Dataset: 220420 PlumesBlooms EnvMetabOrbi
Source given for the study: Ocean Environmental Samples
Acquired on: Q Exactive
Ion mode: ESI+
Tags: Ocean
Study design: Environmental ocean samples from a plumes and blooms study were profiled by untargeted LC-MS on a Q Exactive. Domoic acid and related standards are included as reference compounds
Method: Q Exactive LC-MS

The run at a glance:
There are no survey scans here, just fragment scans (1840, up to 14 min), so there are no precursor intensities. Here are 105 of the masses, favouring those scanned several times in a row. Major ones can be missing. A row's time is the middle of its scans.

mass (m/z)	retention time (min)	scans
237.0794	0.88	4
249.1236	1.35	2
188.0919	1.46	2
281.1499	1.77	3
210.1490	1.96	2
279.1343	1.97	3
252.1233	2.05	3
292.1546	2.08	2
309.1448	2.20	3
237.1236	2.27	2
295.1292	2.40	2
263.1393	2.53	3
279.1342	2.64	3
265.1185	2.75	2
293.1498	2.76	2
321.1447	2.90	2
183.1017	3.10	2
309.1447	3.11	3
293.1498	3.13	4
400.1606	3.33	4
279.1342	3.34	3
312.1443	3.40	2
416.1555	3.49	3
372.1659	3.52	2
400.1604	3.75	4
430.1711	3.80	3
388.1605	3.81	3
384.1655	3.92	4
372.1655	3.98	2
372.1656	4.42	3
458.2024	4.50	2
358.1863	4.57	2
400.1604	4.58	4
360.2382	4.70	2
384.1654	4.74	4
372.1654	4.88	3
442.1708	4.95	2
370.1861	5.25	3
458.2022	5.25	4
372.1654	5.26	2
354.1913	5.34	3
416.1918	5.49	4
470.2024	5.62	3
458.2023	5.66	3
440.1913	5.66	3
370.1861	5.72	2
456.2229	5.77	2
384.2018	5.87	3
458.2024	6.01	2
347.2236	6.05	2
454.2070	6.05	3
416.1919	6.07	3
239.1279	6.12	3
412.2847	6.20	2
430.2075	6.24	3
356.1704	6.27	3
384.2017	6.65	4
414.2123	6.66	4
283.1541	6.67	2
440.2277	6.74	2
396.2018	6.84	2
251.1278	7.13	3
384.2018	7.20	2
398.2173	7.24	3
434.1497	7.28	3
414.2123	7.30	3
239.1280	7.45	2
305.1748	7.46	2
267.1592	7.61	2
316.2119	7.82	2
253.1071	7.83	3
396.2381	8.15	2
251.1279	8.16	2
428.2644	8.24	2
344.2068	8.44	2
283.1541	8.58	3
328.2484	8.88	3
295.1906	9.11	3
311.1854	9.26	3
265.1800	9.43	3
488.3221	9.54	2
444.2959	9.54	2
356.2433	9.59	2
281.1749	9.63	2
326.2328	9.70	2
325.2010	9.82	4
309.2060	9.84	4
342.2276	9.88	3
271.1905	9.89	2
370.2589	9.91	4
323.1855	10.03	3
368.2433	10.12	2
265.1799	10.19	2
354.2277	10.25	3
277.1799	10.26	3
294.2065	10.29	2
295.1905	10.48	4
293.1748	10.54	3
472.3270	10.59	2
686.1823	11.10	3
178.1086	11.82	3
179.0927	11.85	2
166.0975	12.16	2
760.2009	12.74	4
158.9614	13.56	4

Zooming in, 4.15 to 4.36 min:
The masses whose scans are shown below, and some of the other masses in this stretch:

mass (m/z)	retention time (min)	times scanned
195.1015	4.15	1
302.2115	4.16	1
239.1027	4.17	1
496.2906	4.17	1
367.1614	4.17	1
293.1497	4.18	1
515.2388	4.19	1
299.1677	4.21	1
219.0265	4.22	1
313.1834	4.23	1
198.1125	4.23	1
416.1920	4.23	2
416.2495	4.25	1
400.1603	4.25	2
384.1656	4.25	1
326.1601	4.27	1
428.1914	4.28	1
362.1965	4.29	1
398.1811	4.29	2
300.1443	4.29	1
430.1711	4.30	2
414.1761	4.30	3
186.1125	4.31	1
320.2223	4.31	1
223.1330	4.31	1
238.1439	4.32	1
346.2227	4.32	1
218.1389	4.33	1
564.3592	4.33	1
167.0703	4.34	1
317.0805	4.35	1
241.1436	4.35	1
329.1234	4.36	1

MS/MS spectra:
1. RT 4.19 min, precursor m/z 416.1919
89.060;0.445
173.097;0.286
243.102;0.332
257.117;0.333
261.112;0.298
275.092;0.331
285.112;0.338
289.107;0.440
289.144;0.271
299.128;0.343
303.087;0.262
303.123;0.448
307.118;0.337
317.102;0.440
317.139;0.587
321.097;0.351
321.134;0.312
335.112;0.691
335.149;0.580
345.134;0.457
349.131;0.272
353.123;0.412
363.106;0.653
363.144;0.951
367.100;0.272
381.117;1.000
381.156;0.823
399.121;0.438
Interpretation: C19H30NO9+; most likely C19H26O9 as [M+NH4]+. No structure assigned. Estimated probability 0.99.
Peak formulas, by exact mass: m/z 89.060 C4H9O2+ | m/z 173.097 C12H13O+ | m/z 257.117 C16H17O3+ | m/z 285.112 C17H17O4+ | m/z 289.107 C16H17O5+ | m/z 289.144 C17H21O4+ | m/z 299.128 C18H19O4+ | m/z 303.087 C16H15O6+ | m/z 303.123 C17H19O5+ | m/z 307.118 C16H19O6+ | m/z 317.102 C17H17O6+ | m/z 317.139 C18H21O5+ | m/z 321.097 C16H17O7+ | m/z 321.134 C17H21O6+ | m/z 335.112 C17H19O7+ | m/z 335.149 C18H23O6+ | m/z 345.134 C19H21O6+ | m/z 353.123 C17H21O8+ | m/z 363.144 C19H23O7+ | m/z 381.156 C19H25O8+

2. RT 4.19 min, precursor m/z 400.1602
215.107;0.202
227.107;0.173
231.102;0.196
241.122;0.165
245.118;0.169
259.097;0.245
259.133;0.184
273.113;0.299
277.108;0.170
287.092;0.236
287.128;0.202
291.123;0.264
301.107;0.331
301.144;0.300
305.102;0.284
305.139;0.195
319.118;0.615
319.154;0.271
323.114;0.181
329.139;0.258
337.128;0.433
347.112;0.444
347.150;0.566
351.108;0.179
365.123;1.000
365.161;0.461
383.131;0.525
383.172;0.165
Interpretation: C18H26NO9+; most likely C18H22O9 as [M+NH4]+. No structure assigned. Estimated probability 0.98.
Peak formulas, by exact mass: m/z 215.107 C14H15O2+ | m/z 227.107 C15H15O2+ | m/z 231.102 C14H15O3+ | m/z 241.122 C16H17O2+ | m/z 245.118 C15H17O3+ | m/z 259.097 C15H15O4+ | m/z 259.133 C16H19O3+ | m/z 273.113 C16H17O4+ | m/z 277.108 C15H17O5+ | m/z 287.092 C16H15O5+ | m/z 287.128 C17H19O4+ | m/z 291.123 C16H19O5+ | m/z 301.107 C17H17O5+ | m/z 305.102 C16H17O6+ | m/z 305.139 C17H21O5+ | m/z 319.118 C17H19O6+ | m/z 337.128 C17H21O7+ | m/z 347.112 C18H19O7+ | m/z 351.108 C17H19O8+ | m/z 365.123 C18H21O8+

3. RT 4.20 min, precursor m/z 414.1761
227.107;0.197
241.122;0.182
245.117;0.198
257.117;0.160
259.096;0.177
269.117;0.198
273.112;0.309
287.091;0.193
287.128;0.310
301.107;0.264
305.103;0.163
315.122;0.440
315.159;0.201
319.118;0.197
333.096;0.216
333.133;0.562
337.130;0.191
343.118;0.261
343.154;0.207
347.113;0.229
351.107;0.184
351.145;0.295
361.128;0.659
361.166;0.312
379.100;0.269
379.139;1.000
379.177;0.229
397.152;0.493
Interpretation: C19H28NO9+; most likely C19H24O9 as [M+NH4]+. No structure assigned. Estimated probability 0.98.
Peak formulas, by exact mass: m/z 227.107 C15H15O2+ | m/z 241.122 C16H17O2+ | m/z 245.117 C15H17O3+ | m/z 257.117 C16H17O3+ | m/z 269.117 C17H17O3+ | m/z 273.112 C16H17O4+ | m/z 287.091 C16H15O5+ | m/z 287.128 C17H19O4+ | m/z 301.107 C17H17O5+ | m/z 305.103 C16H17O6+ | m/z 315.122 C18H19O5+ | m/z 319.118 C17H19O6+ | m/z 333.096 C17H17O7+ | m/z 333.133 C18H21O6+ | m/z 343.118 C19H19O6+ | m/z 347.113 C18H19O7+ | m/z 351.107 C17H19O8+ | m/z 351.145 C18H23O7+ | m/z 361.128 C19H21O7+ | m/z 379.139 C19H23O8+

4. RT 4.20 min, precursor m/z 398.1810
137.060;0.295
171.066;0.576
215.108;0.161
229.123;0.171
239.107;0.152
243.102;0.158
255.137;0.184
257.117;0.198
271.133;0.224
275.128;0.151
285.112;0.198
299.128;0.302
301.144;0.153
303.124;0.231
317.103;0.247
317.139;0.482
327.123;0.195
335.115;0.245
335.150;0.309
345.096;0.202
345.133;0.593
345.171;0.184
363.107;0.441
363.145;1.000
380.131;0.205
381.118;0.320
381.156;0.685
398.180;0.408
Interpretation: C19H28NO8+; most likely C19H24O8 as [M+NH4]+. No structure assigned. Estimated probability 0.96.
Peak formulas, by exact mass: m/z 137.060 C8H9O2+ | m/z 171.066 C8H11O4+ | m/z 229.123 C15H17O2+ | m/z 239.107 C16H15O2+ | m/z 255.137 C17H19O2+ | m/z 257.117 C16H17O3+ | m/z 271.133 C17H19O3+ | m/z 275.128 C16H19O4+ | m/z 285.112 C17H17O4+ | m/z 299.128 C18H19O4+ | m/z 301.144 C18H21O4+ | m/z 303.124 C17H19O5+ | m/z 317.103 C17H17O6+ | m/z 317.139 C18H21O5+ | m/z 327.123 C19H19O5+ | m/z 335.150 C18H23O6+ | m/z 345.133 C19H21O6+ | m/z 363.145 C19H23O7+ | m/z 398.180 precursor

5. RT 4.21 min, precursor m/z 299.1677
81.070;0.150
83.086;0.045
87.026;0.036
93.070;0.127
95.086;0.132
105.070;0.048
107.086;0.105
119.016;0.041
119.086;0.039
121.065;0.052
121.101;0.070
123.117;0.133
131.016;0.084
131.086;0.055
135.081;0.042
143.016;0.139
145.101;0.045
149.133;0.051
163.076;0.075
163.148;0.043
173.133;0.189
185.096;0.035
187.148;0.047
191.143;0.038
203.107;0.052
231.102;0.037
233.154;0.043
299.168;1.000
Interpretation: Ion formula probably C16H27O3S+. Estimated probability 0.75.
Peak formulas, by exact mass: m/z 81.070 C6H9+ | m/z 83.086 C6H11+ | m/z 87.026 C4H7S+ | m/z 93.070 C7H9+ | m/z 95.086 C7H11+ | m/z 105.070 C8H9+ | m/z 107.086 C8H11+ | m/z 119.016 C4H7O2S+ | m/z 119.086 C9H11+ | m/z 121.065 C8H9O+ | m/z 121.101 C9H13+ | m/z 123.117 C9H15+ | m/z 131.016 C5H7O2S+ | m/z 131.086 C10H11+ | m/z 135.081 C9H11O+ | m/z 143.016 C6H7O2S+ | m/z 145.101 C11H13+ | m/z 149.133 C11H17+ | m/z 163.076 C10H11O2+ | m/z 163.148 C12H19+ | m/z 173.133 C13H17+ | m/z 185.096 C13H13O+ | m/z 187.148 C14H19+ | m/z 191.143 C13H19O+ | m/z 203.107 C13H15O2+ | m/z 233.154 C15H21O2+ | m/z 299.168 precursor

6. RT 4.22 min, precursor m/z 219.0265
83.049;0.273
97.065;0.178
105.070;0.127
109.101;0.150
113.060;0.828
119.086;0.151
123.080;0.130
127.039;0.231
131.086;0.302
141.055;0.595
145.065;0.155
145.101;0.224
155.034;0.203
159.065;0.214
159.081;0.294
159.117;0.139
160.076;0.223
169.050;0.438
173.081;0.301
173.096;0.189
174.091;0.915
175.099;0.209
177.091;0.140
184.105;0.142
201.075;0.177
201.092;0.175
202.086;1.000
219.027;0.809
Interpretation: Small ions: 155.034 C7H7O4+, 127.039 C6H7O3+, 83.049 C5H7O+. No formula scored well. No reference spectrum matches.

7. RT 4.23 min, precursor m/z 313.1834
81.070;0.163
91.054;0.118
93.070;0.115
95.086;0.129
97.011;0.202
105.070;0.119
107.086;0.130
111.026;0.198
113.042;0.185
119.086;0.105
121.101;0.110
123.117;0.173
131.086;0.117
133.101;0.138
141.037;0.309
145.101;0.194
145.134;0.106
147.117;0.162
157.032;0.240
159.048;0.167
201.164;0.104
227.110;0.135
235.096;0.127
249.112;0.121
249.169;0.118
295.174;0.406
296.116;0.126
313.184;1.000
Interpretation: Ion formula probably C17H29O3S+. A better scan would help confirm this. Estimated probability 0.83.
Peak formulas, by exact mass: m/z 81.070 C6H9+ | m/z 91.054 C7H7+ | m/z 93.070 C7H9+ | m/z 95.086 C7H11+ | m/z 97.011 C5H5S+ | m/z 105.070 C8H9+ | m/z 107.086 C8H11+ | m/z 111.026 C6H7S+ | m/z 113.042 C6H9S+ | m/z 119.086 C9H11+ | m/z 121.101 C9H13+ | m/z 123.117 C9H15+ | m/z 131.086 C10H11+ | m/z 133.101 C10H13+ | m/z 141.037 C7H9OS+ | m/z 145.101 C11H13+ | m/z 147.117 C11H15+ | m/z 157.032 C7H9O2S+ | m/z 159.048 C7H11O2S+ | m/z 201.164 C15H21+ | m/z 227.110 C12H19O2S+ | m/z 295.174 C17H27O2S+ | m/z 313.184 precursor

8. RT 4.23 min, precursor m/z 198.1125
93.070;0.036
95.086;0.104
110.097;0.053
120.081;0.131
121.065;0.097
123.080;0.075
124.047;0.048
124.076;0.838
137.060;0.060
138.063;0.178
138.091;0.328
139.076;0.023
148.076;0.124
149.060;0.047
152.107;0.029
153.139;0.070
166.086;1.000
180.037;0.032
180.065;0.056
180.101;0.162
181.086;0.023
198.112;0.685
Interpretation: The ion is C10H16NO3+. Estimated probability 1.00.
Peak formulas, by exact mass: m/z 95.086 C7H11+ | m/z 110.097 C7H12N+ | m/z 120.081 C8H10N+ | m/z 121.065 C8H9O+ | m/z 123.080 C8H11O+ | m/z 124.076 C7H10NO+ | m/z 137.060 C8H9O2+ | m/z 138.091 C8H12NO+ | m/z 148.076 C9H10NO+ | m/z 149.060 C9H9O2+ | m/z 166.086 C9H12NO2+ | m/z 180.101 C10H14NO2+ | m/z 198.112 precursor

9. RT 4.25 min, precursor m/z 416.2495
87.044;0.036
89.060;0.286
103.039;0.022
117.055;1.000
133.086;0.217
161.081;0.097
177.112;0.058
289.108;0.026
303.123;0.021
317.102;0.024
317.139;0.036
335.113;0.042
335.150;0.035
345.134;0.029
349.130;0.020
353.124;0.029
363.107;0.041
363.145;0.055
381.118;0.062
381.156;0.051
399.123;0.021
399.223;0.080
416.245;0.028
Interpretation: Tentatively COC(=O)COCCOCCOCCOCCOCCOCCOCCO or a related isomer (C17H34O10, [M+NH4]+). Estimated probability 0.52. Likely class: Carboxylic acids and derivatives.
Chance of each structure for C17H34O10 [M+NH4]+: COC(=O)COCCOCCOCCOCCOCCOCCOCCO (0.38) | other (0.62)
Peak formulas, by exact mass: m/z 89.060 C4H9O2+ | m/z 117.055 C5H9O3+ | m/z 133.086 C6H13O3+ | m/z 161.081 C7H13O4+ | m/z 177.112 C8H17O4+ | m/z 399.223 C17H35O10+ | m/z 416.245 precursor

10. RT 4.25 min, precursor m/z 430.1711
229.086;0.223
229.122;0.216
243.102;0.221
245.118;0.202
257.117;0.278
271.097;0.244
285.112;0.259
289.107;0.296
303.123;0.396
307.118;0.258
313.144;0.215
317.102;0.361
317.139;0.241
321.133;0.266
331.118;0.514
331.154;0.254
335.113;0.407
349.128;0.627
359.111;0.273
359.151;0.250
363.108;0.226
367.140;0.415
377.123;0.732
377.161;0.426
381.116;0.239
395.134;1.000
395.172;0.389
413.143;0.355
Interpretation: C19H28NO10+; most likely C19H24O10 as [M+NH4]+. No structure assigned. Estimated probability 0.97.
Peak formulas, by exact mass: m/z 229.086 C14H13O3+ | m/z 229.122 C15H17O2+ | m/z 245.118 C15H17O3+ | m/z 257.117 C16H17O3+ | m/z 271.097 C16H15O4+ | m/z 285.112 C17H17O4+ | m/z 289.107 C16H17O5+ | m/z 303.123 C17H19O5+ | m/z 307.118 C16H19O6+ | m/z 317.102 C17H17O6+ | m/z 317.139 C18H21O5+ | m/z 321.133 C17H21O6+ | m/z 331.118 C18H19O6+ | m/z 335.113 C17H19O7+ | m/z 349.128 C18H21O7+ | m/z 363.108 C18H19O8+ | m/z 367.140 C18H23O8+ | m/z 377.123 C19H21O8+ | m/z 395.134 C19H23O9+

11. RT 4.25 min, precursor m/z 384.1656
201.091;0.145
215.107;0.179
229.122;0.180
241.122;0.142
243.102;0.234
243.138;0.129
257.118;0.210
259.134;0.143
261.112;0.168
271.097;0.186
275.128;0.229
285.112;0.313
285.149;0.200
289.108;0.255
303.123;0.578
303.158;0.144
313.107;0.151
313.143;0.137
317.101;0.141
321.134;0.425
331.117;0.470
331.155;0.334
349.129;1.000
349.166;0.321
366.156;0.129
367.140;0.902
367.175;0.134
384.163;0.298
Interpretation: The ion is C18H26NO8+. Estimated probability 1.00.
Peak formulas, by exact mass: m/z 201.091 C13H13O2+ | m/z 215.107 C14H15O2+ | m/z 229.122 C15H17O2+ | m/z 241.122 C16H17O2+ | m/z 243.102 C15H15O3+ | m/z 243.138 C16H19O2+ | m/z 257.118 C16H17O3+ | m/z 259.134 C16H19O3+ | m/z 261.112 C15H17O4+ | m/z 271.097 C16H15O4+ | m/z 275.128 C16H19O4+ | m/z 285.112 C17H17O4+ | m/z 289.108 C16H17O5+ | m/z 303.123 C17H19O5+ | m/z 313.107 C18H17O5+ | m/z 321.134 C17H21O6+ | m/z 331.117 C18H19O6+ | m/z 349.129 C18H21O7+ | m/z 366.156 C18H24NO7+ | m/z 367.140 C18H23O8+ | m/z 384.163 precursor

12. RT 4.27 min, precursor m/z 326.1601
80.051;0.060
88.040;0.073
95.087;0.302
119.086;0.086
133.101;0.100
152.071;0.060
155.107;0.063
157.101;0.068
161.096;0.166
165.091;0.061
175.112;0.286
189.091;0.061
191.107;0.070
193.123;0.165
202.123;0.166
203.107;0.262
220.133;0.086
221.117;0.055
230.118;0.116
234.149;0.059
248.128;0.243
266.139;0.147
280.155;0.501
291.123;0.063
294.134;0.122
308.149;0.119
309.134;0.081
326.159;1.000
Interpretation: C16H24NO6+; most likely C16H23NO6 as [M+H]+. No structure assigned. Estimated probability 0.96.
Chance of each structure for C16H23NO6 [M+H]+: COC(=O)C(C)C=CC=C(C)C1CNC(C(=O)O)C1CC(=O)O (in silico) (0.08) | CC(=CC=CC(C)(C)C(=O)O)C1CNC(C(=O)O)C1CC(=O)O (0.04) | COC(=O)C1NCC(C(C)=CC=CC(C)C(=O)O)C1CC(=O)O (in silico) (0.03) | COC(=O)CC1C(C(C)=CC=CC(C)C(=O)O)CNC1C(=O)O (in silico) (0.03) | other (0.82)
Peak formulas, by exact mass: m/z 119.086 C9H11+ | m/z 133.101 C10H13+ | m/z 152.071 C8H10NO2+ | m/z 155.107 C9H15O2+ | m/z 157.101 C12H13+ | m/z 161.096 C11H13O+ | m/z 165.091 C10H13O2+ | m/z 175.112 C12H15O+ | m/z 189.091 C12H13O2+ | m/z 191.107 C12H15O2+ | m/z 193.123 C12H17O2+ | m/z 202.123 C13H16NO+ | m/z 203.107 C13H15O2+ | m/z 220.133 C13H18NO2+ | m/z 221.117 C13H17O3+ | m/z 230.118 C14H16NO2+ | m/z 234.149 C14H20NO2+ | m/z 248.128 C14H18NO3+ | m/z 266.139 C14H20NO4+ | m/z 280.155 C15H22NO4+ | m/z 291.123 C16H19O5+ | m/z 294.134 C15H20NO5+ | m/z 308.149 C16H22NO5+ | m/z 309.134 C16H21O6+ | m/z 326.159 precursor

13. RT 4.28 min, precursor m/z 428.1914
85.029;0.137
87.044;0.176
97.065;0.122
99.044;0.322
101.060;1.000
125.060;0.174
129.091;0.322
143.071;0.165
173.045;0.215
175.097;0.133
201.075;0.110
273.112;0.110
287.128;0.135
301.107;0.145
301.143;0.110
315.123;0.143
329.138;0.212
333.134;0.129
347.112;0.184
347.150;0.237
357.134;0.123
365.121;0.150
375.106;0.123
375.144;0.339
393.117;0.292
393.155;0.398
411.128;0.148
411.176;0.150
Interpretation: C20H30NO9+; most likely C20H26O9 as [M+NH4]+. No structure assigned. Estimated probability 0.97.
Peak formulas, by exact mass: m/z 85.029 C4H5O2+ | m/z 87.044 C4H7O2+ | m/z 97.065 C6H9O+ | m/z 99.044 C5H7O2+ | m/z 101.060 C5H9O2+ | m/z 125.060 C7H9O2+ | m/z 129.091 C7H13O2+ | m/z 143.071 C7H11O3+ | m/z 173.045 C7H9O5+ | m/z 175.097 C8H15O4+ | m/z 201.075 C9H13O5+ | m/z 287.128 C17H19O4+ | m/z 301.107 C17H17O5+ | m/z 301.143 C18H21O4+ | m/z 315.123 C18H19O5+ | m/z 329.138 C19H21O5+ | m/z 333.134 C18H21O6+ | m/z 347.112 C18H19O7+ | m/z 347.150 C19H23O6+ | m/z 357.134 C20H21O6+ | m/z 375.144 C20H23O7+ | m/z 393.155 C20H25O8+

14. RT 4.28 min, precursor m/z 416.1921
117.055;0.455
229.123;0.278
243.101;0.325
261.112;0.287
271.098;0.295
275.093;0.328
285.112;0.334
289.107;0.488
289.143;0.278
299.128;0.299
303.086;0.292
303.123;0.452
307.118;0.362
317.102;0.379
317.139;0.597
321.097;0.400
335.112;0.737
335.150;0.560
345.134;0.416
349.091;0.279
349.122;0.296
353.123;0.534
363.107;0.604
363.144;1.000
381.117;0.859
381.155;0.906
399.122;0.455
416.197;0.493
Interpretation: C19H30NO9+; most likely C19H26O9 as [M+NH4]+. No structure assigned. Estimated probability 0.98.
Peak formulas, by exact mass: m/z 117.055 C5H9O3+ | m/z 285.112 C17H17O4+ | m/z 289.107 C16H17O5+ | m/z 289.143 C17H21O4+ | m/z 299.128 C18H19O4+ | m/z 303.086 C16H15O6+ | m/z 303.123 C17H19O5+ | m/z 307.118 C16H19O6+ | m/z 317.102 C17H17O6+ | m/z 317.139 C18H21O5+ | m/z 321.097 C16H17O7+ | m/z 335.112 C17H19O7+ | m/z 335.150 C18H23O6+ | m/z 345.134 C19H21O6+ | m/z 353.123 C17H21O8+ | m/z 363.144 C19H23O7+ | m/z 381.155 C19H25O8+

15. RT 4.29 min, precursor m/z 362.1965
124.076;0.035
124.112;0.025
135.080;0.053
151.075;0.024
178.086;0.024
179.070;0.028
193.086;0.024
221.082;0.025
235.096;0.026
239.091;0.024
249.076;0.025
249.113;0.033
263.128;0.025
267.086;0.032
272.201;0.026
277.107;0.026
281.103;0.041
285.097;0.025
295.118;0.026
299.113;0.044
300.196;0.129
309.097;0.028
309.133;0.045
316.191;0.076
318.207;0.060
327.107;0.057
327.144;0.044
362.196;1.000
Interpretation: C20H28NO5+; most likely C20H27NO5 as [M+H]+. No structure assigned. Estimated probability 0.78.
Peak formulas, by exact mass: m/z 124.076 C7H10NO+ | m/z 124.112 C8H14N+ | m/z 135.080 C9H11O+ | m/z 151.075 C9H11O2+ | m/z 178.086 C10H12NO2+ | m/z 179.070 C10H11O3+ | m/z 193.086 C11H13O3+ | m/z 221.082 C12H13O4+ | m/z 235.096 C13H15O4+ | m/z 239.091 C12H15O5+ | m/z 249.076 C13H13O5+ | m/z 249.113 C14H17O4+ | m/z 263.128 C15H19O4+ | m/z 272.201 C18H26NO+ | m/z 277.107 C15H17O5+ | m/z 300.196 C19H26NO2+ | m/z 316.191 C19H26NO3+ | m/z 318.207 C19H28NO3+ | m/z 362.196 precursor

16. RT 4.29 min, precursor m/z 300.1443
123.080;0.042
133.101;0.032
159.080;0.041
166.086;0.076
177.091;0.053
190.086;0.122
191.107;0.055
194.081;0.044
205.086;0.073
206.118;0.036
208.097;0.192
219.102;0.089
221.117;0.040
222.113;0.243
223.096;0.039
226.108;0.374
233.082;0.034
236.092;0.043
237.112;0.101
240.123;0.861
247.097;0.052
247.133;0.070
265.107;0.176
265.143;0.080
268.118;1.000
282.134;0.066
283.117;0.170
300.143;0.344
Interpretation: The ion is C14H22NO6+. Estimated probability 1.00.
Peak formulas, by exact mass: m/z 123.080 C8H11O+ | m/z 159.080 C11H11O+ | m/z 166.086 C9H12NO2+ | m/z 177.091 C11H13O2+ | m/z 190.086 C11H12NO2+ | m/z 191.107 C12H15O2+ | m/z 194.081 C10H12NO3+ | m/z 205.086 C12H13O3+ | m/z 208.097 C11H14NO3+ | m/z 219.102 C13H15O3+ | m/z 221.117 C13H17O3+ | m/z 222.113 C12H16NO3+ | m/z 226.108 C11H16NO4+ | m/z 236.092 C12H14NO4+ | m/z 237.112 C13H17O4+ | m/z 240.123 C12H18NO4+ | m/z 247.097 C14H15O4+ | m/z 265.107 C14H17O5+ | m/z 268.118 C13H18NO5+ | m/z 282.134 C14H20NO5+ | m/z 283.117 C14H19O6+ | m/z 300.143 precursor

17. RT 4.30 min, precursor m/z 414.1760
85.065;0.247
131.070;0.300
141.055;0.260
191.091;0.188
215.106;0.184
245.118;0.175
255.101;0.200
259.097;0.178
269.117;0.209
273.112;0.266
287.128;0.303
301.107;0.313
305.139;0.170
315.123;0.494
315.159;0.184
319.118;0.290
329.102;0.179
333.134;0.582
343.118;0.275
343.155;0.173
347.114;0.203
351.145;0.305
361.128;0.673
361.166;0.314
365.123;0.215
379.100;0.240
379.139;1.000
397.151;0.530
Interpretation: C19H28NO9+; most likely C19H24O9 as [M+NH4]+. No structure assigned. Estimated probability 0.96.
Peak formulas, by exact mass: m/z 85.065 C5H9O+ | m/z 131.070 C6H11O3+ | m/z 141.055 C7H9O3+ | m/z 191.091 C8H15O5+ | m/z 215.106 C14H15O2+ | m/z 245.118 C15H17O3+ | m/z 255.101 C16H15O3+ | m/z 269.117 C17H17O3+ | m/z 273.112 C16H17O4+ | m/z 287.128 C17H19O4+ | m/z 301.107 C17H17O5+ | m/z 305.139 C17H21O5+ | m/z 315.123 C18H19O5+ | m/z 319.118 C17H19O6+ | m/z 329.102 C18H17O6+ | m/z 333.134 C18H21O6+ | m/z 343.118 C19H19O6+ | m/z 347.114 C18H19O7+ | m/z 351.145 C18H23O7+ | m/z 361.128 C19H21O7+ | m/z 365.123 C18H21O8+ | m/z 379.139 C19H23O8+ | m/z 397.151 C19H25O9+

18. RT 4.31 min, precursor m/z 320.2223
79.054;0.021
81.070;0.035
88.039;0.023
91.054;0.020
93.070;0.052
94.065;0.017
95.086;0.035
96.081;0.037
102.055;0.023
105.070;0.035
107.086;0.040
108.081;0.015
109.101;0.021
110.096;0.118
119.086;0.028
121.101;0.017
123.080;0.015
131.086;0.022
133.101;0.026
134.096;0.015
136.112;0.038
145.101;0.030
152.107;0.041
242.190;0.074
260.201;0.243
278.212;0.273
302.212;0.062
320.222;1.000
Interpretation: The ion is C19H30NO3+. Estimated probability 1.00.
Peak formulas, by exact mass: m/z 79.054 C6H7+ | m/z 81.070 C6H9+ | m/z 88.039 C3H6NO2+ | m/z 91.054 C7H7+ | m/z 93.070 C7H9+ | m/z 94.065 C6H8N+ | m/z 95.086 C7H11+ | m/z 96.081 C6H10N+ | m/z 102.055 C4H8NO2+ | m/z 105.070 C8H9+ | m/z 107.086 C8H11+ | m/z 108.081 C7H10N+ | m/z 109.101 C8H13+ | m/z 110.096 C7H12N+ | m/z 119.086 C9H11+ | m/z 121.101 C9H13+ | m/z 123.080 C8H11O+ | m/z 131.086 C10H11+ | m/z 133.101 C10H13+ | m/z 134.096 C9H12N+ | m/z 136.112 C9H14N+ | m/z 145.101 C11H13+ | m/z 152.107 C9H14NO+ | m/z 242.190 C17H24N+ | m/z 260.201 C17H26NO+ | m/z 278.212 C17H28NO2+ | m/z 302.212 C19H28NO2+ | m/z 320.222 precursor

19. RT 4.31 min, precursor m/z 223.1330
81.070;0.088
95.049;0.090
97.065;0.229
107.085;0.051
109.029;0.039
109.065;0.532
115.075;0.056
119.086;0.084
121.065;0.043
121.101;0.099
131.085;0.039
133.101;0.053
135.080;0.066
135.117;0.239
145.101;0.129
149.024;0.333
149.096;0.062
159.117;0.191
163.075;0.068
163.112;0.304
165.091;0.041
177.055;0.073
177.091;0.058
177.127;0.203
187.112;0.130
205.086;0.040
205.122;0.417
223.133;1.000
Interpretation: The ion is C13H19O3+. Estimated probability 1.00.
Peak formulas, by exact mass: m/z 81.070 C6H9+ | m/z 95.049 C6H7O+ | m/z 97.065 C6H9O+ | m/z 107.085 C8H11+ | m/z 109.029 C6H5O2+ | m/z 109.065 C7H9O+ | m/z 115.075 C6H11O2+ | m/z 119.086 C9H11+ | m/z 121.065 C8H9O+ | m/z 121.101 C9H13+ | m/z 131.085 C10H11+ | m/z 133.101 C10H13+ | m/z 135.080 C9H11O+ | m/z 135.117 C10H15+ | m/z 145.101 C11H13+ | m/z 149.096 C10H13O+ | m/z 159.117 C12H15+ | m/z 163.075 C10H11O2+ | m/z 163.112 C11H15O+ | m/z 165.091 C10H13O2+ | m/z 177.091 C11H13O2+ | m/z 177.127 C12H17O+ | m/z 187.112 C13H15O+ | m/z 205.122 C13H17O2+ | m/z 223.133 precursor

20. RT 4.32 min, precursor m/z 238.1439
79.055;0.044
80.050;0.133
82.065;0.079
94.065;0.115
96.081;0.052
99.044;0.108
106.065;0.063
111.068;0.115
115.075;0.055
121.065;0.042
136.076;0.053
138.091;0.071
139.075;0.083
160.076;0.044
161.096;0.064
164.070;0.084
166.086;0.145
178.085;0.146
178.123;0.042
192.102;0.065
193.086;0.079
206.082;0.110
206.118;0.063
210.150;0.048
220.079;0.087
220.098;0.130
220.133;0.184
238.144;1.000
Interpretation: The ion is C13H20NO3+. Estimated probability 0.97.
Peak formulas, by exact mass: m/z 79.055 C6H7+ | m/z 80.050 C5H6N+ | m/z 82.065 C5H8N+ | m/z 94.065 C6H8N+ | m/z 96.081 C6H10N+ | m/z 99.044 C5H7O2+ | m/z 106.065 C7H8N+ | m/z 115.075 C6H11O2+ | m/z 121.065 C8H9O+ | m/z 136.076 C8H10NO+ | m/z 138.091 C8H12NO+ | m/z 139.075 C8H11O2+ | m/z 160.076 C10H10NO+ | m/z 161.096 C11H13O+ | m/z 164.070 C9H10NO2+ | m/z 166.086 C9H12NO2+ | m/z 178.123 C11H16NO+ | m/z 192.102 C11H14NO2+ | m/z 193.086 C11H13O3+ | m/z 206.118 C12H16NO2+ | m/z 210.150 C12H20NO2+ | m/z 220.133 C13H18NO2+ | m/z 238.144 precursor

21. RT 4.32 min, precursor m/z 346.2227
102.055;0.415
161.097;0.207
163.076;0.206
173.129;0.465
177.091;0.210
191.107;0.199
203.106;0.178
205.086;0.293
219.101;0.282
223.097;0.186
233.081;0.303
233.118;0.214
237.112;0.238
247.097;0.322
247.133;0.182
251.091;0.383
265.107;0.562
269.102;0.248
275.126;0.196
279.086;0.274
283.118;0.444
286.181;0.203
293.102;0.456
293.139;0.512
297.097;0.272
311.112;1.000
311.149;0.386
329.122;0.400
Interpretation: Likely calcium adduct ion: CaC12H35N4O3Na+. Estimated probability 0.71.

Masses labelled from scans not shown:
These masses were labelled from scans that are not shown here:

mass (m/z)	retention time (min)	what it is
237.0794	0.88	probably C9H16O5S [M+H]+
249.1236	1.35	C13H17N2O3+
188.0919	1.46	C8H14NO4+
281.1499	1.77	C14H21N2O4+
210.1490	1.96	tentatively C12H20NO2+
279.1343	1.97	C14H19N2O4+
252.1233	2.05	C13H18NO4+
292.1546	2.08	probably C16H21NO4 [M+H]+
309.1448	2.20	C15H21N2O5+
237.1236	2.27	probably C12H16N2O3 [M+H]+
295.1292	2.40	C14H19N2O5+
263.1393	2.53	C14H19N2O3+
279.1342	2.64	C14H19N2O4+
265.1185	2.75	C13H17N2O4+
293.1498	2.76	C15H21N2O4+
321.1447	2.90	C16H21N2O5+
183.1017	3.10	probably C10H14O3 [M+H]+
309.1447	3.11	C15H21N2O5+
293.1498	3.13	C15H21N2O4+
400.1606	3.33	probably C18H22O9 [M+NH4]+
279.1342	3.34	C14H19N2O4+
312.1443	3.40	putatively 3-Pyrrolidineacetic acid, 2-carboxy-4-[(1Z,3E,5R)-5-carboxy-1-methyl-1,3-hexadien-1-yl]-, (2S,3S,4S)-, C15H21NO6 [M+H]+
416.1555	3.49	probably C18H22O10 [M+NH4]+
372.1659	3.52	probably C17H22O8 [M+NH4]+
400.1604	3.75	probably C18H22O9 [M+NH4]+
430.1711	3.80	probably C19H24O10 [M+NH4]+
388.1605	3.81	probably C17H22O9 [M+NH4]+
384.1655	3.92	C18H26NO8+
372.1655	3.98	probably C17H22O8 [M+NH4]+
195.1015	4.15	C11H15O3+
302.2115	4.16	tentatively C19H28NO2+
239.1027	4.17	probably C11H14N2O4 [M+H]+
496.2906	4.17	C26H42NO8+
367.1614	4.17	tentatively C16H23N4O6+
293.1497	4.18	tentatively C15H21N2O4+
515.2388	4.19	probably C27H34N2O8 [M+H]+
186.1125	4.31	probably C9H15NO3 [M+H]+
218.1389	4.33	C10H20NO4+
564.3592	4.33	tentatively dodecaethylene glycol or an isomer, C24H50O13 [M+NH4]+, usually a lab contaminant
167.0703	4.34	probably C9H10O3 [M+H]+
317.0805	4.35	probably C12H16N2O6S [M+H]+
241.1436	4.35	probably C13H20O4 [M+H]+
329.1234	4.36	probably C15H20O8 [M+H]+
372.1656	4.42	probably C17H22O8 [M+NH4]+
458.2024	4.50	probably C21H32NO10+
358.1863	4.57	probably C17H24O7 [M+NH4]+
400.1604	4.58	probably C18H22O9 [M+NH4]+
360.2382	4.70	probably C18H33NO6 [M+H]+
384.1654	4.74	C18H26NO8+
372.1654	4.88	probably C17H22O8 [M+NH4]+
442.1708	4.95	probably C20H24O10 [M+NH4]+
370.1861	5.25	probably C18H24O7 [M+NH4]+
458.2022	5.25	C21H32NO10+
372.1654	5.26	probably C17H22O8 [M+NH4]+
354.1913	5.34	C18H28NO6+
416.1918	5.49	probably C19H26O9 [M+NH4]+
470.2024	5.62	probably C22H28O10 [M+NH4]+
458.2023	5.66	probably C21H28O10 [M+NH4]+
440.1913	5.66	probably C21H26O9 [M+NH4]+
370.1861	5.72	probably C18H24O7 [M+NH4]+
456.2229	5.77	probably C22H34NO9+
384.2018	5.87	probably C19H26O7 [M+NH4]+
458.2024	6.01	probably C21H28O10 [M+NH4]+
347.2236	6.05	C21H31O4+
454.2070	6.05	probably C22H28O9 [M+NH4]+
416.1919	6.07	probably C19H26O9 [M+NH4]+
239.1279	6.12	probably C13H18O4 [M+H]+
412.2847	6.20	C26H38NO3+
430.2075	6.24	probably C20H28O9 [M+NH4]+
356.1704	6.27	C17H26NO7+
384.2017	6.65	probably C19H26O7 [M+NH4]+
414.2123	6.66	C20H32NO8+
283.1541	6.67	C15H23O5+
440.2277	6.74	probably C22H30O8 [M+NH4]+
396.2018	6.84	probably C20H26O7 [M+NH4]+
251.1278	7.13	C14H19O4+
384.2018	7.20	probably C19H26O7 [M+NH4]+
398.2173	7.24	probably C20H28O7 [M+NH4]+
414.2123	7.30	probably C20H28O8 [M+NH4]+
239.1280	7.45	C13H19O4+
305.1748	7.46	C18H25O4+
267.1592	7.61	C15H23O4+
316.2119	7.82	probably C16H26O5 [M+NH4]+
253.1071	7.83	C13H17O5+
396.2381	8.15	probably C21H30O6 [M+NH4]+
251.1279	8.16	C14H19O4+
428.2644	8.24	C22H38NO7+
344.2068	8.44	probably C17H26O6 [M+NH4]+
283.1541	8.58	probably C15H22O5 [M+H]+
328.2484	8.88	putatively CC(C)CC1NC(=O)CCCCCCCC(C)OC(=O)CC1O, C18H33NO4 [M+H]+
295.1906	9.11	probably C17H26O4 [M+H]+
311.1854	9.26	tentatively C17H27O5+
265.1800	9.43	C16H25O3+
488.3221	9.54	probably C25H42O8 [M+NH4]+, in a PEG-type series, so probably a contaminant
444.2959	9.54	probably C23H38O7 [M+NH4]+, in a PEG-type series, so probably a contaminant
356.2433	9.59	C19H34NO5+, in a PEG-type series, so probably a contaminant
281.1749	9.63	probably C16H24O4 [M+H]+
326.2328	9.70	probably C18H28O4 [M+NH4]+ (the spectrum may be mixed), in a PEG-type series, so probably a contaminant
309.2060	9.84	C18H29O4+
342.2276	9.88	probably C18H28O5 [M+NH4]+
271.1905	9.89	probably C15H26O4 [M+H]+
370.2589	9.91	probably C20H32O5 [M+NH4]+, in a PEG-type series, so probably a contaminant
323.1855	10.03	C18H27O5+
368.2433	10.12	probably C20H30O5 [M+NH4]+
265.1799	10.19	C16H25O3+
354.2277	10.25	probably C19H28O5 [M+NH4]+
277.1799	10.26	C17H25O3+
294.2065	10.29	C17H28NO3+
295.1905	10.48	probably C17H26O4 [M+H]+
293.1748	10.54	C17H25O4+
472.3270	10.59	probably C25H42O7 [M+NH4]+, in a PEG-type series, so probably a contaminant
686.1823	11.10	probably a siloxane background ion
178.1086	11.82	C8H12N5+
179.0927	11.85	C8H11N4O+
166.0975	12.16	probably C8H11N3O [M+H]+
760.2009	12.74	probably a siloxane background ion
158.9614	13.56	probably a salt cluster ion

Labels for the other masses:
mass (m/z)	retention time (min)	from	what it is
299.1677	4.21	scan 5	tentatively C16H27O3S+
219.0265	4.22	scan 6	no label
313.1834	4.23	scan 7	tentatively C17H29O3S+
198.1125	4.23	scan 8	C10H16NO3+
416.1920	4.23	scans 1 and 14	probably C19H26O9 [M+NH4]+
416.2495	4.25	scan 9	tentatively COC(=O)COCCOCCOCCOCCOCCOCCOCCO or an isomer, C17H34O10 [M+NH4]+, usually a lab contaminant
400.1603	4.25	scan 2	probably C18H22O9 [M+NH4]+
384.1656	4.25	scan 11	C18H26NO8+
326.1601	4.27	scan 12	probably C16H23NO6 [M+H]+
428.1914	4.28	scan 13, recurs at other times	probably C20H26O9 [M+NH4]+ (perhaps background, or a peak's tail)
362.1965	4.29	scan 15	probably C20H27NO5 [M+H]+
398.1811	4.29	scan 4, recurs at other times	probably C19H24O8 [M+NH4]+ (perhaps background, or a peak's tail)
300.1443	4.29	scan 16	C14H22NO6+
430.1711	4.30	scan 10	probably C19H24O10 [M+NH4]+
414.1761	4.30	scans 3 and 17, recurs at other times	probably C19H24O9 [M+NH4]+ (perhaps background, or a peak's tail)
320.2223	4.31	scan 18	C19H30NO3+
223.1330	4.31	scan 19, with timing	probably [M+H-H2O]+ of the molecule that gives 241.1436 (C13H20O4)
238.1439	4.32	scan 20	C13H20NO3+
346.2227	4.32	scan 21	probably a calcium adduct ion
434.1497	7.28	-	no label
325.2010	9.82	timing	probably [M+H]+ of the molecule that gives 342.2276 (C18H28O5)

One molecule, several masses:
- At 4.35 min, 2 masses probably come from one molecule, C13H20O4: 241.1436 [M+H]+ and 223.1330 [M+H-H2O]+.
- At 9.88 min, 2 masses probably come from one molecule, C18H28O5: 342.2276 [M+NH4]+ and 325.2010 [M+H]+.